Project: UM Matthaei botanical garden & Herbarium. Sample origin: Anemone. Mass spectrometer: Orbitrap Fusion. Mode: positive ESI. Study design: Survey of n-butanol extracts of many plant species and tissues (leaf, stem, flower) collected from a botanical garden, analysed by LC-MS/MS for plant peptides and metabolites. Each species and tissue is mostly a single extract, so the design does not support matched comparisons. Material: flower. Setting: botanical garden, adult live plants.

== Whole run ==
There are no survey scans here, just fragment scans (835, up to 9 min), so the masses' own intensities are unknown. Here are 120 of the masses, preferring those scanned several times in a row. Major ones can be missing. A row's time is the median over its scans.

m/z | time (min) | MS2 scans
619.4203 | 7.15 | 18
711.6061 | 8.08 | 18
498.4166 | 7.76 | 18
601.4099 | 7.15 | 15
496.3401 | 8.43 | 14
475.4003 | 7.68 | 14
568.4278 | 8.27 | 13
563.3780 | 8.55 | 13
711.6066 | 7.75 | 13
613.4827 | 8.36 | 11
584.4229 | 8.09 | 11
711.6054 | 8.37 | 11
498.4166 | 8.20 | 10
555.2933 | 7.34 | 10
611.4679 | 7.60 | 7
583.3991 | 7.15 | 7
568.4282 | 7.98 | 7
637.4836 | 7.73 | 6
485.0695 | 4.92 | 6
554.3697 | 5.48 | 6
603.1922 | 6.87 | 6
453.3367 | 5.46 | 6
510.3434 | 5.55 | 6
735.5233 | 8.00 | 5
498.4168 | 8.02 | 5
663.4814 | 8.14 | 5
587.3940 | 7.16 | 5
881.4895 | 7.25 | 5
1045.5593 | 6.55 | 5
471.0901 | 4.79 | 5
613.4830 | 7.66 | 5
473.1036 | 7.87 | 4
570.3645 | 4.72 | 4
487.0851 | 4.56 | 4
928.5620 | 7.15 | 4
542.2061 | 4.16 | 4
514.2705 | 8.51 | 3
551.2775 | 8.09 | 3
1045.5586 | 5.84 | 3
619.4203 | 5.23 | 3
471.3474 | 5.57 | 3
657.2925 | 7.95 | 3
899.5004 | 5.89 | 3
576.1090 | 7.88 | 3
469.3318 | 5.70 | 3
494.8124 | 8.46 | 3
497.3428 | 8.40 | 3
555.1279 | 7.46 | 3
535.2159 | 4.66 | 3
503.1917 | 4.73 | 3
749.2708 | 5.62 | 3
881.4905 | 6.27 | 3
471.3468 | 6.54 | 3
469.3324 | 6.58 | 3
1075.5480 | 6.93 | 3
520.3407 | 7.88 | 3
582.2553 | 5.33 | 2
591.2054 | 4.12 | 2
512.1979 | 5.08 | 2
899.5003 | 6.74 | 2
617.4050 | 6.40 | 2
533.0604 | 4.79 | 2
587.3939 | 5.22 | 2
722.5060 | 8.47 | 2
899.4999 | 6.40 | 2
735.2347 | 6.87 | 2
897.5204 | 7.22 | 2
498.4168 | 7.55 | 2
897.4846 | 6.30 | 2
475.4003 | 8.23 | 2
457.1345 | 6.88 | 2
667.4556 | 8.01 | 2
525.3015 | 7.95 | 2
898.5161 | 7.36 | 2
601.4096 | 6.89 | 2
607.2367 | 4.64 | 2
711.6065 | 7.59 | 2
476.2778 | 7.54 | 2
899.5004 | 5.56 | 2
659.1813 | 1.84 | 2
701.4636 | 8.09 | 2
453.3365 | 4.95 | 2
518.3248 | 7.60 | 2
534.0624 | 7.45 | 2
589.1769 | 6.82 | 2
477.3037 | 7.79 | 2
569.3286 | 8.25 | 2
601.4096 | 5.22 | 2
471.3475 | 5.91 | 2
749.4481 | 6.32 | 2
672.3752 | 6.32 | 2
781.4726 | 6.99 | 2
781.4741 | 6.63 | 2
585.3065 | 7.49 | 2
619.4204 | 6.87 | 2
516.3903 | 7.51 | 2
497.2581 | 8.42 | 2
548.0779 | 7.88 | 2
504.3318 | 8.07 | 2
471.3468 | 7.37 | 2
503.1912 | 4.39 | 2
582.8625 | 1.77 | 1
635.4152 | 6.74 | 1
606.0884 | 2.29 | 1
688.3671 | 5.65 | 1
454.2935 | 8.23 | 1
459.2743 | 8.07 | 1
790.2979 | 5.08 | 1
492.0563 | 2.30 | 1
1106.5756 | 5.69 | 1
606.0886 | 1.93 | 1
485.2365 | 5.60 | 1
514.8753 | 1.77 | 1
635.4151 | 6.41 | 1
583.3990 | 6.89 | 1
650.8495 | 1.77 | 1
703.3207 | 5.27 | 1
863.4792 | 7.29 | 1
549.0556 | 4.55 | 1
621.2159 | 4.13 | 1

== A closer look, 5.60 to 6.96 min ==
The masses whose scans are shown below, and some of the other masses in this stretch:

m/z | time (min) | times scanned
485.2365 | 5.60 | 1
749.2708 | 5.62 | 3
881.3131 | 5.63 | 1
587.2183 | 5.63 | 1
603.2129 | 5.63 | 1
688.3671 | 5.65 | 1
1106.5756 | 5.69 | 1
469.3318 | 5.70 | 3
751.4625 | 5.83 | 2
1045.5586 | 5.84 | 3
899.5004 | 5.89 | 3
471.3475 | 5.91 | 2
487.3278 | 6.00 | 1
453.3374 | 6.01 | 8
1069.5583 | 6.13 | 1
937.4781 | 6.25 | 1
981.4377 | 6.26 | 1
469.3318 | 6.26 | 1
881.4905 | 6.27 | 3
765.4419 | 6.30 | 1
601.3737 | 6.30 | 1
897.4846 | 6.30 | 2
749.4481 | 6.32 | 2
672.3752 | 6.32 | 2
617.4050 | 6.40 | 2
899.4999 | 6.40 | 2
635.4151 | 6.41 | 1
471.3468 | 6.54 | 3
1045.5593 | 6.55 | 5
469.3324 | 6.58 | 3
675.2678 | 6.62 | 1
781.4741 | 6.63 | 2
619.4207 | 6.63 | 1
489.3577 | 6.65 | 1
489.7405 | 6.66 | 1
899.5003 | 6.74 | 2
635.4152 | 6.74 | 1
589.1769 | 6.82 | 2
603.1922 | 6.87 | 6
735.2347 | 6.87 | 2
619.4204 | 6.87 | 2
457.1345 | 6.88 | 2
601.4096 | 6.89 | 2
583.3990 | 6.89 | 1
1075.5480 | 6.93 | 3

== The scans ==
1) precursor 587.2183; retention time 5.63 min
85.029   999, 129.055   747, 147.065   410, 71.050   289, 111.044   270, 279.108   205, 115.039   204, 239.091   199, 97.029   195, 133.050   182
Best ion formula, uncertain: C23H39O17+. Confidence 0.65. Likely class: Organooxygen compounds.
Peaks: m/z 71.050 C4H7O+; m/z 85.029 C4H5O2+; m/z 97.029 C5H5O2+; m/z 111.044 C6H7O2+; m/z 115.039 C5H7O3+; m/z 129.055 C6H9O3+; m/z 133.050 C5H9O4+; m/z 147.065 C6H11O4+; m/z 239.091 C12H15O5+; m/z 279.108 C11H19O8+

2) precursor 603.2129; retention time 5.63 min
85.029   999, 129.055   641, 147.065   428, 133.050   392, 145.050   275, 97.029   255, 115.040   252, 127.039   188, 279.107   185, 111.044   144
The ion is C23H39O18+. Confidence 0.98.
Peaks: m/z 85.029 C4H5O2+; m/z 97.029 C5H5O2+; m/z 111.044 C6H7O2+; m/z 115.040 C5H7O3+; m/z 127.039 C6H7O3+; m/z 129.055 C6H9O3+; m/z 133.050 C5H9O4+; m/z 145.050 C6H9O4+; m/z 147.065 C6H11O4+; m/z 279.107 C11H19O8+

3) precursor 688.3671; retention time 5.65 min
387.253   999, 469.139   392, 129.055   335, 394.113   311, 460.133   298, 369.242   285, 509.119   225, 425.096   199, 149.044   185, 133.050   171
Small ions: 129.055 C6H9O3+.

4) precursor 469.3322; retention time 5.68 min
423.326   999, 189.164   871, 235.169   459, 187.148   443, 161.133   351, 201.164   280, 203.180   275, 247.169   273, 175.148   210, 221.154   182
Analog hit: Hederagenin | CC1(C)CCC2(C(=O)O)CCC3(C)C(=CCC4C5(C)CCC(O)C(C)(CO)C5CCC43C)C2C1 | [M+H]+ | delta -4.0313 | -H4. Likely C30H44O4, observed as [M+H]+. The scaffold is a hypothesis.
Peaks: m/z 161.133 C12H17+; m/z 175.148 C13H19+; m/z 187.148 C14H19+; m/z 189.164 C14H21+; m/z 201.164 C15H21+; m/z 203.180 C15H23+; m/z 247.169 C16H23O2+; m/z 423.326 C29H43O2+

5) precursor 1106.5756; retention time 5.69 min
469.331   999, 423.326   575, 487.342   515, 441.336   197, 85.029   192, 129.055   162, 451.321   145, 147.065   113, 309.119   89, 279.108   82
Tentatively CC1OC(OC2C(OC3CCC4(C)C(CCC5(C)C4CC=C4C6CC(C)(C(=O)O)CCC6(C(=O)OC6OC(COC7OC(CO)C(O)C(O)C7O)C(O)C(O)C6O)CCC45C)C3(C)C)OCC(O)C2O)C(O)C(O)C1O or a related isomer (C53H84O23, [M+NH4]+). Confidence 0.51. Likely class: Prenol lipids.
Peaks: m/z 85.029 C4H5O2+; m/z 129.055 C6H9O3+; m/z 147.065 C6H11O4+; m/z 279.108 C11H19O8+; m/z 309.119 C12H21O9+; m/z 423.326 C29H43O2+; m/z 441.336 C29H45O3+; m/z 451.321 C30H43O3+; m/z 469.331 C30H45O4+; m/z 487.342 C30H47O5+

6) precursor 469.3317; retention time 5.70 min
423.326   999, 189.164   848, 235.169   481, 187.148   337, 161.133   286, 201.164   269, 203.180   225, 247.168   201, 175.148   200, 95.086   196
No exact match. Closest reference: Hederagenin, CC1(C)CCC2(C(=O)O)CCC3(C)C(=CCC4C5(C)CCC(O)C(C)(CO)C5CCC43C)C2C1 ([M+H]+ 473.3625), shifted by -4.0313 (-H4). Ion C30H45O4+, neutral C30H44O4. The link is tentative.
Peaks: m/z 95.086 C7H11+; m/z 161.133 C12H17+; m/z 175.148 C13H19+; m/z 187.148 C14H19+; m/z 189.164 C14H21+; m/z 201.164 C15H21+; m/z 203.180 C15H23+; m/z 423.326 C29H43O2+

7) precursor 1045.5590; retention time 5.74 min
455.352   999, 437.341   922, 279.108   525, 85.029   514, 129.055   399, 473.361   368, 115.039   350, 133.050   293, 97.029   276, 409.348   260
Likely formula C52H84O21 ([M+H]+, ion C52H85O21+). Confidence 0.96.
Peaks: m/z 85.029 C4H5O2+; m/z 97.029 C5H5O2+; m/z 115.039 C5H7O3+; m/z 129.055 C6H9O3+; m/z 133.050 C5H9O4+; m/z 279.108 C11H19O8+; m/z 409.348 C29H45O+; m/z 437.341 C30H45O2+; m/z 455.352 C30H47O3+

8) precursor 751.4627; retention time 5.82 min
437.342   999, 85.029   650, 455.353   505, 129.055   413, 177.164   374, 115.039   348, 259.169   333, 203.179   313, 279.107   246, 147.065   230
[M+H]+ of C41H66O12: alpha-Hederin, CC1OC(OC2C(OC3CCC4(C)C(CCC5(C)C4CC=C4C6CC(C)(C)CCC6(C(=O)O)CCC45C)C3(C)CO)OCC(O)C2O)C(O)C(O)C1O, or an isomer much like it. Confidence 0.96. Likely class: Prenol lipids.
Ranked candidates for C41H66O12 [M+H]+: 0.22 alpha-Hederin, CC1OC(OC2C(OC3CCC4(C)C(CCC5(C)C4CC=C4C6CC(C)(C)CCC6(C(=O)O)CCC45C)C3(C)CO)OCC(O)C2O)C(O)C(O)C1O; 0.07 Pulchinenoside A, C=C(C)C1CCC2(C(=O)O)CCC3(C)C(CCC4C5(C)CCC(OC6OCC(O)C(O)C6OC6OC(C)C(O)C(O)C6O)C(C)(CO)C5CCC43C)C12; 0.04 CC1OC(OC2COC(OC3CCC4(C)C(CCC5(C)C4CC=C4C6CC(C)(C)CCC6(C(=O)O)CCC45C)C3(C)CO)C(O)C2O)C(O)C(O)C1O; 0.67 other
Peaks: m/z 85.029 C4H5O2+; m/z 115.039 C5H7O3+; m/z 129.055 C6H9O3+; m/z 147.065 C6H11O4+; m/z 177.164 C13H21+; m/z 203.179 C15H23+; m/z 259.169 C17H23O2+; m/z 279.107 C11H19O8+; m/z 437.342 C30H45O2+; m/z 455.353 C30H47O3+

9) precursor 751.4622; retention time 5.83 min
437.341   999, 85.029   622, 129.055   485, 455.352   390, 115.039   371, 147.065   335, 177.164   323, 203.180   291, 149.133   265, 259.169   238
[M+H]+ of C41H66O12: alpha-Hederin, CC1OC(OC2C(OC3CCC4(C)C(CCC5(C)C4CC=C4C6CC(C)(C)CCC6(C(=O)O)CCC45C)C3(C)CO)OCC(O)C2O)C(O)C(O)C1O, or an isomer much like it. Confidence 0.98. Likely class: Prenol lipids.
Ranked candidates for C41H66O12 [M+H]+: 0.22 alpha-Hederin, CC1OC(OC2C(OC3CCC4(C)C(CCC5(C)C4CC=C4C6CC(C)(C)CCC6(C(=O)O)CCC45C)C3(C)CO)OCC(O)C2O)C(O)C(O)C1O; 0.07 Pulchinenoside A, C=C(C)C1CCC2(C(=O)O)CCC3(C)C(CCC4C5(C)CCC(OC6OCC(O)C(O)C6OC6OC(C)C(O)C(O)C6O)C(C)(CO)C5CCC43C)C12; 0.04 CC1OC(OC2COC(OC3CCC4(C)C(CCC5(C)C4CC=C4C6CC(C)(C)CCC6(C(=O)O)CCC45C)C3(C)CO)C(O)C2O)C(O)C(O)C1O; 0.67 other
Peaks: m/z 85.029 C4H5O2+; m/z 115.039 C5H7O3+; m/z 129.055 C6H9O3+; m/z 147.065 C6H11O4+; m/z 149.133 C11H17+; m/z 177.164 C13H21+; m/z 203.180 C15H23+; m/z 259.169 C17H23O2+; m/z 437.341 C30H45O2+; m/z 455.352 C30H47O3+

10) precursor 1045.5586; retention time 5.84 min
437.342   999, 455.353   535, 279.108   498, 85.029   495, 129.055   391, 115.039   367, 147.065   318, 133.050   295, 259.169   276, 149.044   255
Likely formula C52H84O21 ([M+H]+, ion C52H85O21+). Confidence 0.97. Likely class: Prenol lipids.
Peaks: m/z 85.029 C4H5O2+; m/z 115.039 C5H7O3+; m/z 129.055 C6H9O3+; m/z 133.050 C5H9O4+; m/z 147.065 C6H11O4+; m/z 149.044 C5H9O5+; m/z 259.169 C17H23O2+; m/z 279.108 C11H19O8+; m/z 437.342 C30H45O2+; m/z 455.353 C30H47O3+

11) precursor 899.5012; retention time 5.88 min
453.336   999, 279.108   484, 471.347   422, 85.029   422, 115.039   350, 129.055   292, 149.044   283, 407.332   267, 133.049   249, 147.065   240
Likely formula C46H74O17 ([M+H]+, ion C46H75O17+). Confidence 0.97. Likely class: Prenol lipids.
Peaks: m/z 85.029 C4H5O2+; m/z 115.039 C5H7O3+; m/z 129.055 C6H9O3+; m/z 133.049 C5H9O4+; m/z 147.065 C6H11O4+; m/z 149.044 C5H9O5+; m/z 279.108 C11H19O8+; m/z 407.332 C29H43O+; m/z 453.336 C30H45O3+; m/z 471.347 C30H47O4+

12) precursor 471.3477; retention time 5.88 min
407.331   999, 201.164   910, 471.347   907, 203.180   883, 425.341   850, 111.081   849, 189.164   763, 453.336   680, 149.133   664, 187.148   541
The ion is C30H47O4+. Confidence 1.00. Likely class: Prenol lipids.
Peaks: m/z 111.081 C7H11O+; m/z 149.133 C11H17+; m/z 187.148 C14H19+; m/z 189.164 C14H21+; m/z 201.164 C15H21+; m/z 203.180 C15H23+; m/z 407.331 C29H43O+; m/z 425.341 C29H45O2+; m/z 453.336 C30H45O3+; m/z 471.347 C30H47O4+ (precursor)

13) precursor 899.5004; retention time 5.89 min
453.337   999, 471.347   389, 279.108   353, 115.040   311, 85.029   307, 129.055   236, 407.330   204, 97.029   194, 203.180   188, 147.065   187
The ion is C46H75O17+. Confidence 0.99. Likely class: Prenol lipids.
Peaks: m/z 85.029 C4H5O2+; m/z 97.029 C5H5O2+; m/z 115.040 C5H7O3+; m/z 129.055 C6H9O3+; m/z 147.065 C6H11O4+; m/z 203.180 C15H23+; m/z 279.108 C11H19O8+; m/z 407.330 C29H43O+; m/z 453.337 C30H45O3+; m/z 471.347 C30H47O4+

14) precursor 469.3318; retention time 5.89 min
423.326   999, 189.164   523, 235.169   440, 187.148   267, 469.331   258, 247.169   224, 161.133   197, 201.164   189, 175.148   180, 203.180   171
Level 3: related to the [M+H]+ ion of Hederagenin, CC1(C)CCC2(C(=O)O)CCC3(C)C(=CCC4C5(C)CCC(O)C(C)(CO)C5CCC43C)C2C1, with -H4 (-4.0313 Da). So [M+H]+ of C30H44O4. The link is tentative.
Peaks: m/z 161.133 C12H17+; m/z 175.148 C13H19+; m/z 187.148 C14H19+; m/z 189.164 C14H21+; m/z 201.164 C15H21+; m/z 203.180 C15H23+; m/z 247.169 C16H23O2+; m/z 423.326 C29H43O2+; m/z 469.331 C30H45O4+ (precursor)

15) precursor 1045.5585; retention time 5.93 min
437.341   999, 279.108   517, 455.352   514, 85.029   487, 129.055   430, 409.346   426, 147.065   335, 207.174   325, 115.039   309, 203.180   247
Likely formula C52H84O21 ([M+H]+, ion C52H85O21+). Confidence 0.98. Likely class: Prenol lipids.
Peaks: m/z 85.029 C4H5O2+; m/z 115.039 C5H7O3+; m/z 129.055 C6H9O3+; m/z 147.065 C6H11O4+; m/z 203.180 C15H23+; m/z 207.174 C14H23O+; m/z 279.108 C11H19O8+; m/z 409.346 C29H45O+; m/z 437.341 C30H45O2+; m/z 455.352 C30H47O3+

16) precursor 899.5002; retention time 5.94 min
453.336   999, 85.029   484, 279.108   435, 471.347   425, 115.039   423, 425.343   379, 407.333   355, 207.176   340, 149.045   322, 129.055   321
Likely formula C46H74O17 ([M+H]+, ion C46H75O17+). Confidence 0.97. Likely class: Prenol lipids.
Peaks: m/z 85.029 C4H5O2+; m/z 115.039 C5H7O3+; m/z 129.055 C6H9O3+; m/z 149.045 C5H9O5+; m/z 207.176 C14H23O+; m/z 279.108 C11H19O8+; m/z 407.333 C29H43O+; m/z 425.343 C29H45O2+; m/z 453.336 C30H45O3+; m/z 471.347 C30H47O4+

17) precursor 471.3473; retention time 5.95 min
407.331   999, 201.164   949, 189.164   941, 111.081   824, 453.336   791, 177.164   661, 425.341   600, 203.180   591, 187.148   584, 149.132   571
The ion is C30H47O4+. Confidence 1.00.
Peaks: m/z 111.081 C7H11O+; m/z 149.132 C11H17+; m/z 177.164 C13H21+; m/z 187.148 C14H19+; m/z 189.164 C14H21+; m/z 201.164 C15H21+; m/z 203.180 C15H23+; m/z 407.331 C29H43O+; m/z 425.341 C29H45O2+; m/z 453.336 C30H45O3+

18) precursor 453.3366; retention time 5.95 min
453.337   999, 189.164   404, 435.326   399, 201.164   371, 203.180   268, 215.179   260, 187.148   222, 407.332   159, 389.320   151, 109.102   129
The ion is C30H45O3+. Confidence 1.00. Likely class: Prenol lipids.
Peaks: m/z 109.102 C8H13+; m/z 187.148 C14H19+; m/z 189.164 C14H21+; m/z 201.164 C15H21+; m/z 203.180 C15H23+; m/z 215.179 C16H23+; m/z 389.320 C29H41+; m/z 407.332 C29H43O+; m/z 435.326 C30H43O2+; m/z 453.337 C30H45O3+ (precursor)

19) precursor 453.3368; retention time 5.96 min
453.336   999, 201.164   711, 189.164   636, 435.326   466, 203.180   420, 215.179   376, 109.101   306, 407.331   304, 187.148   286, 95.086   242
The ion is C30H45O3+. Confidence 1.00. Likely class: Prenol lipids.
Peaks: m/z 95.086 C7H11+; m/z 109.101 C8H13+; m/z 187.148 C14H19+; m/z 189.164 C14H21+; m/z 201.164 C15H21+; m/z 203.180 C15H23+; m/z 215.179 C16H23+; m/z 407.331 C29H43O+; m/z 435.326 C30H43O2+; m/z 453.336 C30H45O3+ (precursor)

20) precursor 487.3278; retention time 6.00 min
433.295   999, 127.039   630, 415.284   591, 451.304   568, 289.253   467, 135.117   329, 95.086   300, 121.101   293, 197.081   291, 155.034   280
Precursor loses 3 H2O to 433.295. Small ions: 155.034 C7H7O4+, 135.117 C10H15+, 127.039 C6H7O3+, 121.101 C9H13+, 95.086 C7H11+.

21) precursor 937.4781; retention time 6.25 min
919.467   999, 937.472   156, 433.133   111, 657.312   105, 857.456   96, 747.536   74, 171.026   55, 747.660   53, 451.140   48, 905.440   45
Best ion formula, uncertain: C46H74NaO18+. Confidence 0.55.
Peaks: m/z 171.026 C5H8NaO5+; m/z 451.140 C25H23O8+; m/z 857.456 C43H69O17+; m/z 919.467 C46H72NaO17+; m/z 937.472 C46H74NaO18+ (precursor)

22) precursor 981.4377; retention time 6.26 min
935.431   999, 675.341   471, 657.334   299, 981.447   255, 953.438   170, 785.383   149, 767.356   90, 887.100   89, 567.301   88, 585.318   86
Precursor loses CH2O2 to 935.431, C12H20O10 to 657.334.

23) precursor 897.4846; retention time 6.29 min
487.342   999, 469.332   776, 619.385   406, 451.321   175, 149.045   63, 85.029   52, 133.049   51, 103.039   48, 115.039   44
Likely formula C46H72O17 ([M+H]+, ion C46H73O17+). Confidence 0.93.
Peaks: m/z 85.029 C4H5O2+; m/z 103.039 C4H7O3+; m/z 115.039 C5H7O3+; m/z 133.049 C5H9O4+; m/z 149.045 C5H9O5+; m/z 451.321 C30H43O3+; m/z 469.332 C30H45O4+; m/z 487.342 C30H47O5+; m/z 619.385 C35H55O9+

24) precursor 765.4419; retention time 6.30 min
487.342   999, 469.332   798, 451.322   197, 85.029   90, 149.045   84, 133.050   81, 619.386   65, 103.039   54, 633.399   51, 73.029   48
Likely formula C41H64O13 ([M+H]+, ion C41H65O13+). Confidence 0.97.
Peaks: m/z 73.029 C3H5O2+; m/z 85.029 C4H5O2+; m/z 103.039 C4H7O3+; m/z 133.050 C5H9O4+; m/z 149.045 C5H9O5+; m/z 451.322 C30H43O3+; m/z 469.332 C30H45O4+; m/z 487.342 C30H47O5+; m/z 619.386 C35H55O9+; m/z 633.399 C36H57O9+

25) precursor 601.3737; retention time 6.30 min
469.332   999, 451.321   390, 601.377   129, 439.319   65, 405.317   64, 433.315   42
The ion is C35H53O8+. Confidence 0.99.
Peaks: m/z 405.317 C29H41O+; m/z 433.315 C23H45O7+; m/z 439.319 C29H43O3+; m/z 451.321 C30H43O3+; m/z 469.332 C30H45O4+; m/z 601.377 C35H53O8+ (precursor)

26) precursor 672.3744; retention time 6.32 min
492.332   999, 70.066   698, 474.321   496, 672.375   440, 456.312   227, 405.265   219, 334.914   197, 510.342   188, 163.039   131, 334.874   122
Small ions: 70.066 C4H8N+. Possible markers: 70.066 (proline immonium). Tentative formulas, best first: C37H54NO10+, score 0.46.

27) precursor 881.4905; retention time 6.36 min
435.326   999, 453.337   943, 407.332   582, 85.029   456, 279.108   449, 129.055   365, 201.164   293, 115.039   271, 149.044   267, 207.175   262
The ion is C46H73O16+. Confidence 0.92.
Peaks: m/z 85.029 C4H5O2+; m/z 115.039 C5H7O3+; m/z 129.055 C6H9O3+; m/z 149.044 C5H9O5+; m/z 201.164 C15H21+; m/z 207.175 C14H23O+; m/z 279.108 C11H19O8+; m/z 407.332 C29H43O+; m/z 435.326 C30H43O2+; m/z 453.337 C30H45O3+

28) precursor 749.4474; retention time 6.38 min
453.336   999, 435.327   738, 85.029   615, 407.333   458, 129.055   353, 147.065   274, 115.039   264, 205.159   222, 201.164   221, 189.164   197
Likely formula C41H64O12 ([M+H]+, ion C41H65O12+). Confidence 0.77. Likely class: Prenol lipids.
Peaks: m/z 85.029 C4H5O2+; m/z 115.039 C5H7O3+; m/z 129.055 C6H9O3+; m/z 147.065 C6H11O4+; m/z 189.164 C14H21+; m/z 201.164 C15H21+; m/z 205.159 C14H21O+; m/z 407.333 C29H43O+; m/z 435.327 C30H43O2+; m/z 453.336 C30H45O3+

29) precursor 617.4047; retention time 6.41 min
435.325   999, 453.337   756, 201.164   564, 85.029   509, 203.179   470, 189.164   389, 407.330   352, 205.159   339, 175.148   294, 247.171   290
The ion is C36H57O8+. Confidence 0.99. Likely class: Prenol lipids.
Peaks: m/z 85.029 C4H5O2+; m/z 175.148 C13H19+; m/z 189.164 C14H21+; m/z 201.164 C15H21+; m/z 203.179 C15H23+; m/z 205.159 C14H21O+; m/z 247.171 C16H23O2+; m/z 407.330 C29H43O+; m/z 435.325 C30H43O2+; m/z 453.337 C30H45O3+

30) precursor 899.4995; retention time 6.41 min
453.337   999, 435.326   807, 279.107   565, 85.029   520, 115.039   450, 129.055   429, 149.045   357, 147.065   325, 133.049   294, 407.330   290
The ion is C46H75O17+. Confidence 0.99. Likely class: Prenol lipids.
Peaks: m/z 85.029 C4H5O2+; m/z 115.039 C5H7O3+; m/z 129.055 C6H9O3+; m/z 133.049 C5H9O4+; m/z 147.065 C6H11O4+; m/z 149.045 C5H9O5+; m/z 279.107 C11H19O8+; m/z 407.330 C29H43O+; m/z 435.326 C30H43O2+; m/z 453.337 C30H45O3+

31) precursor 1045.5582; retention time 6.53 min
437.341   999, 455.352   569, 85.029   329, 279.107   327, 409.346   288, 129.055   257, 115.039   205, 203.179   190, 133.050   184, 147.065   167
The ion is C52H85O21+. Confidence 1.00. Likely class: Prenol lipids.
Peaks: m/z 85.029 C4H5O2+; m/z 115.039 C5H7O3+; m/z 129.055 C6H9O3+; m/z 133.050 C5H9O4+; m/z 147.065 C6H11O4+; m/z 203.179 C15H23+; m/z 279.107 C11H19O8+; m/z 409.346 C29H45O+; m/z 437.341 C30H45O2+; m/z 455.352 C30H47O3+

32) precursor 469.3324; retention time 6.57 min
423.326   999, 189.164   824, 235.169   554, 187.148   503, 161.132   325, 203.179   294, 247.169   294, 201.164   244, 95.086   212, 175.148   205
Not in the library, but it fragments like Hederagenin (CC1(C)CCC2(C(=O)O)CCC3(C)C(=CCC4C5(C)CCC(O)C(C)(CO)C5CCC43C)C2C1) offset by -4.0313 = -H4. So [M+H]+ of C30H44O4. Treat the relationship as a lead only.
Peaks: m/z 95.086 C7H11+; m/z 161.132 C12H17+; m/z 175.148 C13H19+; m/z 187.148 C14H19+; m/z 189.164 C14H21+; m/z 201.164 C15H21+; m/z 203.179 C15H23+; m/z 247.169 C16H23O2+; m/z 423.326 C29H43O2+

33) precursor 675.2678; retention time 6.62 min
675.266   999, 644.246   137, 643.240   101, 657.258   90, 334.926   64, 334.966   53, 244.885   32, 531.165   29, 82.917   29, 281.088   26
Best ion formula, uncertain: C35H39N4O10+. Confidence 0.65.
Peaks: m/z 531.165 C30H27O9+; m/z 643.240 C34H35N4O9+; m/z 644.246 C34H36N4O9+•; m/z 657.258 C35H37N4O9+; m/z 675.266 C35H39N4O10+ (precursor)

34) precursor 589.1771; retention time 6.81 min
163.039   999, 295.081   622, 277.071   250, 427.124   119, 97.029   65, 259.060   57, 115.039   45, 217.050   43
The ion is C25H33O16+. Confidence 0.99.
Peaks: m/z 97.029 C5H5O2+; m/z 115.039 C5H7O3+; m/z 163.039 C9H7O3+; m/z 217.050 C12H9O4+; m/z 259.060 C14H11O5+; m/z 277.071 C14H13O6+; m/z 295.081 C14H15O7+; m/z 427.124 C19H23O11+

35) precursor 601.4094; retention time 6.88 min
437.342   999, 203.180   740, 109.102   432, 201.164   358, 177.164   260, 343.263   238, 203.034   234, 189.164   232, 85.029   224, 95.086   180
The ion is C36H57O7+. Confidence 0.92.
Ranked candidates for C36H58O8 [M+H-H2O]+: 0.09 CC1OC(OC2CCC3(C)C(CCC4(C)C3CC=C3C5CC(C)(C)CCC5(C(=O)O)CCC34C)C2(C)CO)C(O)C(O)C1O; 0.03 CC1OC(OC(=O)C23CCC(C)(C)CC2C2=CCC4C5(C)CCC(O)C(C)(CO)C5CCC4(C)C2(C)CC3)C(O)C(O)C1O (in silico); 0.88 other
Peaks: m/z 85.029 C4H5O2+; m/z 95.086 C7H11+; m/z 109.102 C8H13+; m/z 177.164 C13H21+; m/z 189.164 C14H21+; m/z 201.164 C15H21+; m/z 203.034 C11H7O4+; m/z 203.180 C15H23+; m/z 343.263 C23H35O2+; m/z 437.342 C30H45O2+

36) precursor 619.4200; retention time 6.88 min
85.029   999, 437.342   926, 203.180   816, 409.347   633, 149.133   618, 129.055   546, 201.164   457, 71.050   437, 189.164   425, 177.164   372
Tentatively CC1OC(OC2CCC3(C)C(CCC4(C)C3CC=C3C5CC(C)(C)CCC5(C(=O)O)CCC34C)C2(C)CO)C(O)C(O)C1O or a related isomer (C36H58O8, [M+H]+). Confidence 0.51. Likely class: Prenol lipids.
Ranked candidates for C36H58O8 [M+H]+: 0.08 CC1OC(OC2CCC3(C)C(CCC4(C)C3CC=C3C5CC(C)(C)CCC5(C(=O)O)CCC34C)C2(C)CO)C(O)C(O)C1O; 0.06 CC1OC(OC(=O)C23CCC(C)(C)CC2C2=CCC4C5(C)CCC(O)C(C)(CO)C5CCC4(C)C2(C)CC3)C(O)C(O)C1O (in silico); 0.05 CC(O)C(O)C(O)C(O)C1OCC2(C)C(CCC3(C)C2CCC2(C)C3CC=C3C4CC(C)(C)CCC4(C(=O)O)CCC32C)O1; 0.81 other
Peaks: m/z 71.050 C4H7O+; m/z 85.029 C4H5O2+; m/z 129.055 C6H9O3+; m/z 149.133 C11H17+; m/z 177.164 C13H21+; m/z 189.164 C14H21+; m/z 201.164 C15H21+; m/z 203.180 C15H23+; m/z 409.347 C29H45O+; m/z 437.342 C30H45O2+

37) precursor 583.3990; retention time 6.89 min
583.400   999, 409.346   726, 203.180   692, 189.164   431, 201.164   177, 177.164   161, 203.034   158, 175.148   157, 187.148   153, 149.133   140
Comes out with scan 36, and the two masses fit one molecule, C36H58O8, as [M+H]+ there and [M+H-2H2O]+ here. So this ion is probably C36H55O6+.
Peaks: m/z 149.133 C11H17+; m/z 175.148 C13H19+; m/z 177.164 C13H21+; m/z 187.148 C14H19+; m/z 189.164 C14H21+; m/z 201.164 C15H21+; m/z 203.034 C11H7O4+; m/z 203.180 C15H23+; m/z 409.346 C29H45O+; m/z 583.400 C36H55O6+ (precursor)

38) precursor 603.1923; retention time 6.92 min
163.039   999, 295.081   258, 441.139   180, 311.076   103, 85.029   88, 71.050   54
The ion is C26H35O16+. Confidence 0.91.
Peaks: m/z 71.050 C4H7O+; m/z 85.029 C4H5O2+; m/z 163.039 C9H7O3+; m/z 295.081 C14H15O7+; m/z 311.076 C14H15O8+; m/z 441.139 C20H25O11+

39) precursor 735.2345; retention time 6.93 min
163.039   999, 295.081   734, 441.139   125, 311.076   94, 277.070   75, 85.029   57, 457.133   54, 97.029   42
Best ion formula, uncertain: C31H43O20+. Confidence 0.66.
Peaks: m/z 85.029 C4H5O2+; m/z 97.029 C5H5O2+; m/z 163.039 C9H7O3+; m/z 277.070 C14H13O6+; m/z 295.081 C14H15O7+; m/z 311.076 C14H15O8+; m/z 441.139 C20H25O11+; m/z 457.133 C20H25O12+

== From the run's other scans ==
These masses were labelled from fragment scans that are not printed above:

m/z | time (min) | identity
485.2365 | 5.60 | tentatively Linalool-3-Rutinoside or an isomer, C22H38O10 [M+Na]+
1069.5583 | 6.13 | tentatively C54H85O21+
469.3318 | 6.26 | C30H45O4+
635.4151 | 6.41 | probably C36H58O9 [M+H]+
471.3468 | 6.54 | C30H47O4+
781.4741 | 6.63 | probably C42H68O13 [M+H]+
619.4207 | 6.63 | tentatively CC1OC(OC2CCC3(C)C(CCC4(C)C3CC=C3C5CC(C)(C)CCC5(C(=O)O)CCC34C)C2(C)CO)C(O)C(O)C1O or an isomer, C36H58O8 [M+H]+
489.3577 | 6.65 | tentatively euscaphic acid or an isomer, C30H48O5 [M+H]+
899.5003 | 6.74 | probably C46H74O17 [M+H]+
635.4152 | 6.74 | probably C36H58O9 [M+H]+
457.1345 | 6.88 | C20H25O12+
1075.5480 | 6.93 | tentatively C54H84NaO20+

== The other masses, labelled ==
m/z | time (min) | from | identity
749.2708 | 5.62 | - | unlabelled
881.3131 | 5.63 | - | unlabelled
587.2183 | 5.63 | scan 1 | tentatively C23H39O17+
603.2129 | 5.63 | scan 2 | C23H39O18+
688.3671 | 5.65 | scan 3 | unlabelled
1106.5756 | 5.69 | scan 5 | tentatively CC1OC(OC2C(OC3CCC4(C)C(CCC5(C)C4CC=C4C6CC(C)(C(=O)O)CCC6(C(=O)OC6OC(COC7OC(CO)C(O)C(O)C7O)C(O)C(O)C6O)CCC45C)C3(C)C)OCC(O)C2O)C(O)C(O)C1O or an isomer, C53H84O23 [M+NH4]+
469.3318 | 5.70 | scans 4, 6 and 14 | probably C30H44O4 [M+H]+
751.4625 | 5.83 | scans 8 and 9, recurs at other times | alpha-Hederin or an isomer, C41H66O12 [M+H]+ (perhaps background, or a peak's tail)
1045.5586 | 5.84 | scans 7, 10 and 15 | probably C52H84O21 [M+H]+
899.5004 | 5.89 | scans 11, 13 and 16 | probably C46H74O17 [M+H]+
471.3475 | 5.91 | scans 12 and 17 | C30H47O4+
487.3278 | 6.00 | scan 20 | unlabelled
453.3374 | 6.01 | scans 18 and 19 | C30H45O3+
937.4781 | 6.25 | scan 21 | tentatively C46H74NaO18+
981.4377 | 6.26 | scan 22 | unlabelled
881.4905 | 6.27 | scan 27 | C46H73O16+
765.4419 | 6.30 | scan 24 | probably C41H64O13 [M+H]+
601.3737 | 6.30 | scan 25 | C35H53O8+
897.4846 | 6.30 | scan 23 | probably C46H72O17 [M+H]+
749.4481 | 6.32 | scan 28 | probably C41H64O12 [M+H]+
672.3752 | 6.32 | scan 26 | unlabelled
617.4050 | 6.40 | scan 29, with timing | probably [M+H-H2O]+ of the molecule that gives 635.4151 (C36H58O9)
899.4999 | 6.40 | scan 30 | C46H75O17+
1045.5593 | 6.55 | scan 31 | C52H85O21+
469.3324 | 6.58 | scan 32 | probably C30H44O4 [M+H]+
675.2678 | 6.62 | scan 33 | tentatively C35H39N4O10+
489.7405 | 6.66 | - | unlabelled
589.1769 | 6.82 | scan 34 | C25H33O16+
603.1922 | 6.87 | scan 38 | C26H35O16+
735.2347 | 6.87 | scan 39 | tentatively C31H43O20+
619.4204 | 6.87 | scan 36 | tentatively CC1OC(OC2CCC3(C)C(CCC4(C)C3CC=C3C5CC(C)(C)CCC5(C(=O)O)CCC34C)C2(C)CO)C(O)C(O)C1O or an isomer, C36H58O8 [M+H]+
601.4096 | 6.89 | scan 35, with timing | probably [M+H-H2O]+ of the molecule that gives 619.4204 (C36H58O8)
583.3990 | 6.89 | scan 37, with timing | probably [M+H-2H2O]+ of the molecule that gives 619.4204 (C36H58O8)

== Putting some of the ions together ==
- At 6.41 min, 2 masses probably come from one molecule, C36H58O9: 635.4151 [M+H]+ and 617.4050 [M+H-H2O]+.
- At 6.87 min, 3 masses probably come from one molecule, tentatively CC1OC(OC2CCC3(C)C(CCC4(C)C3CC=C3C5CC(C)(C)CCC5(C(=O)O)CCC34C)C2(C)CO)C(O)C(O)C1O or an isomer (C36H58O8): 619.4204 [M+H]+, 601.4096 [M+H-H2O]+ and 583.3990 [M+H-2H2O]+.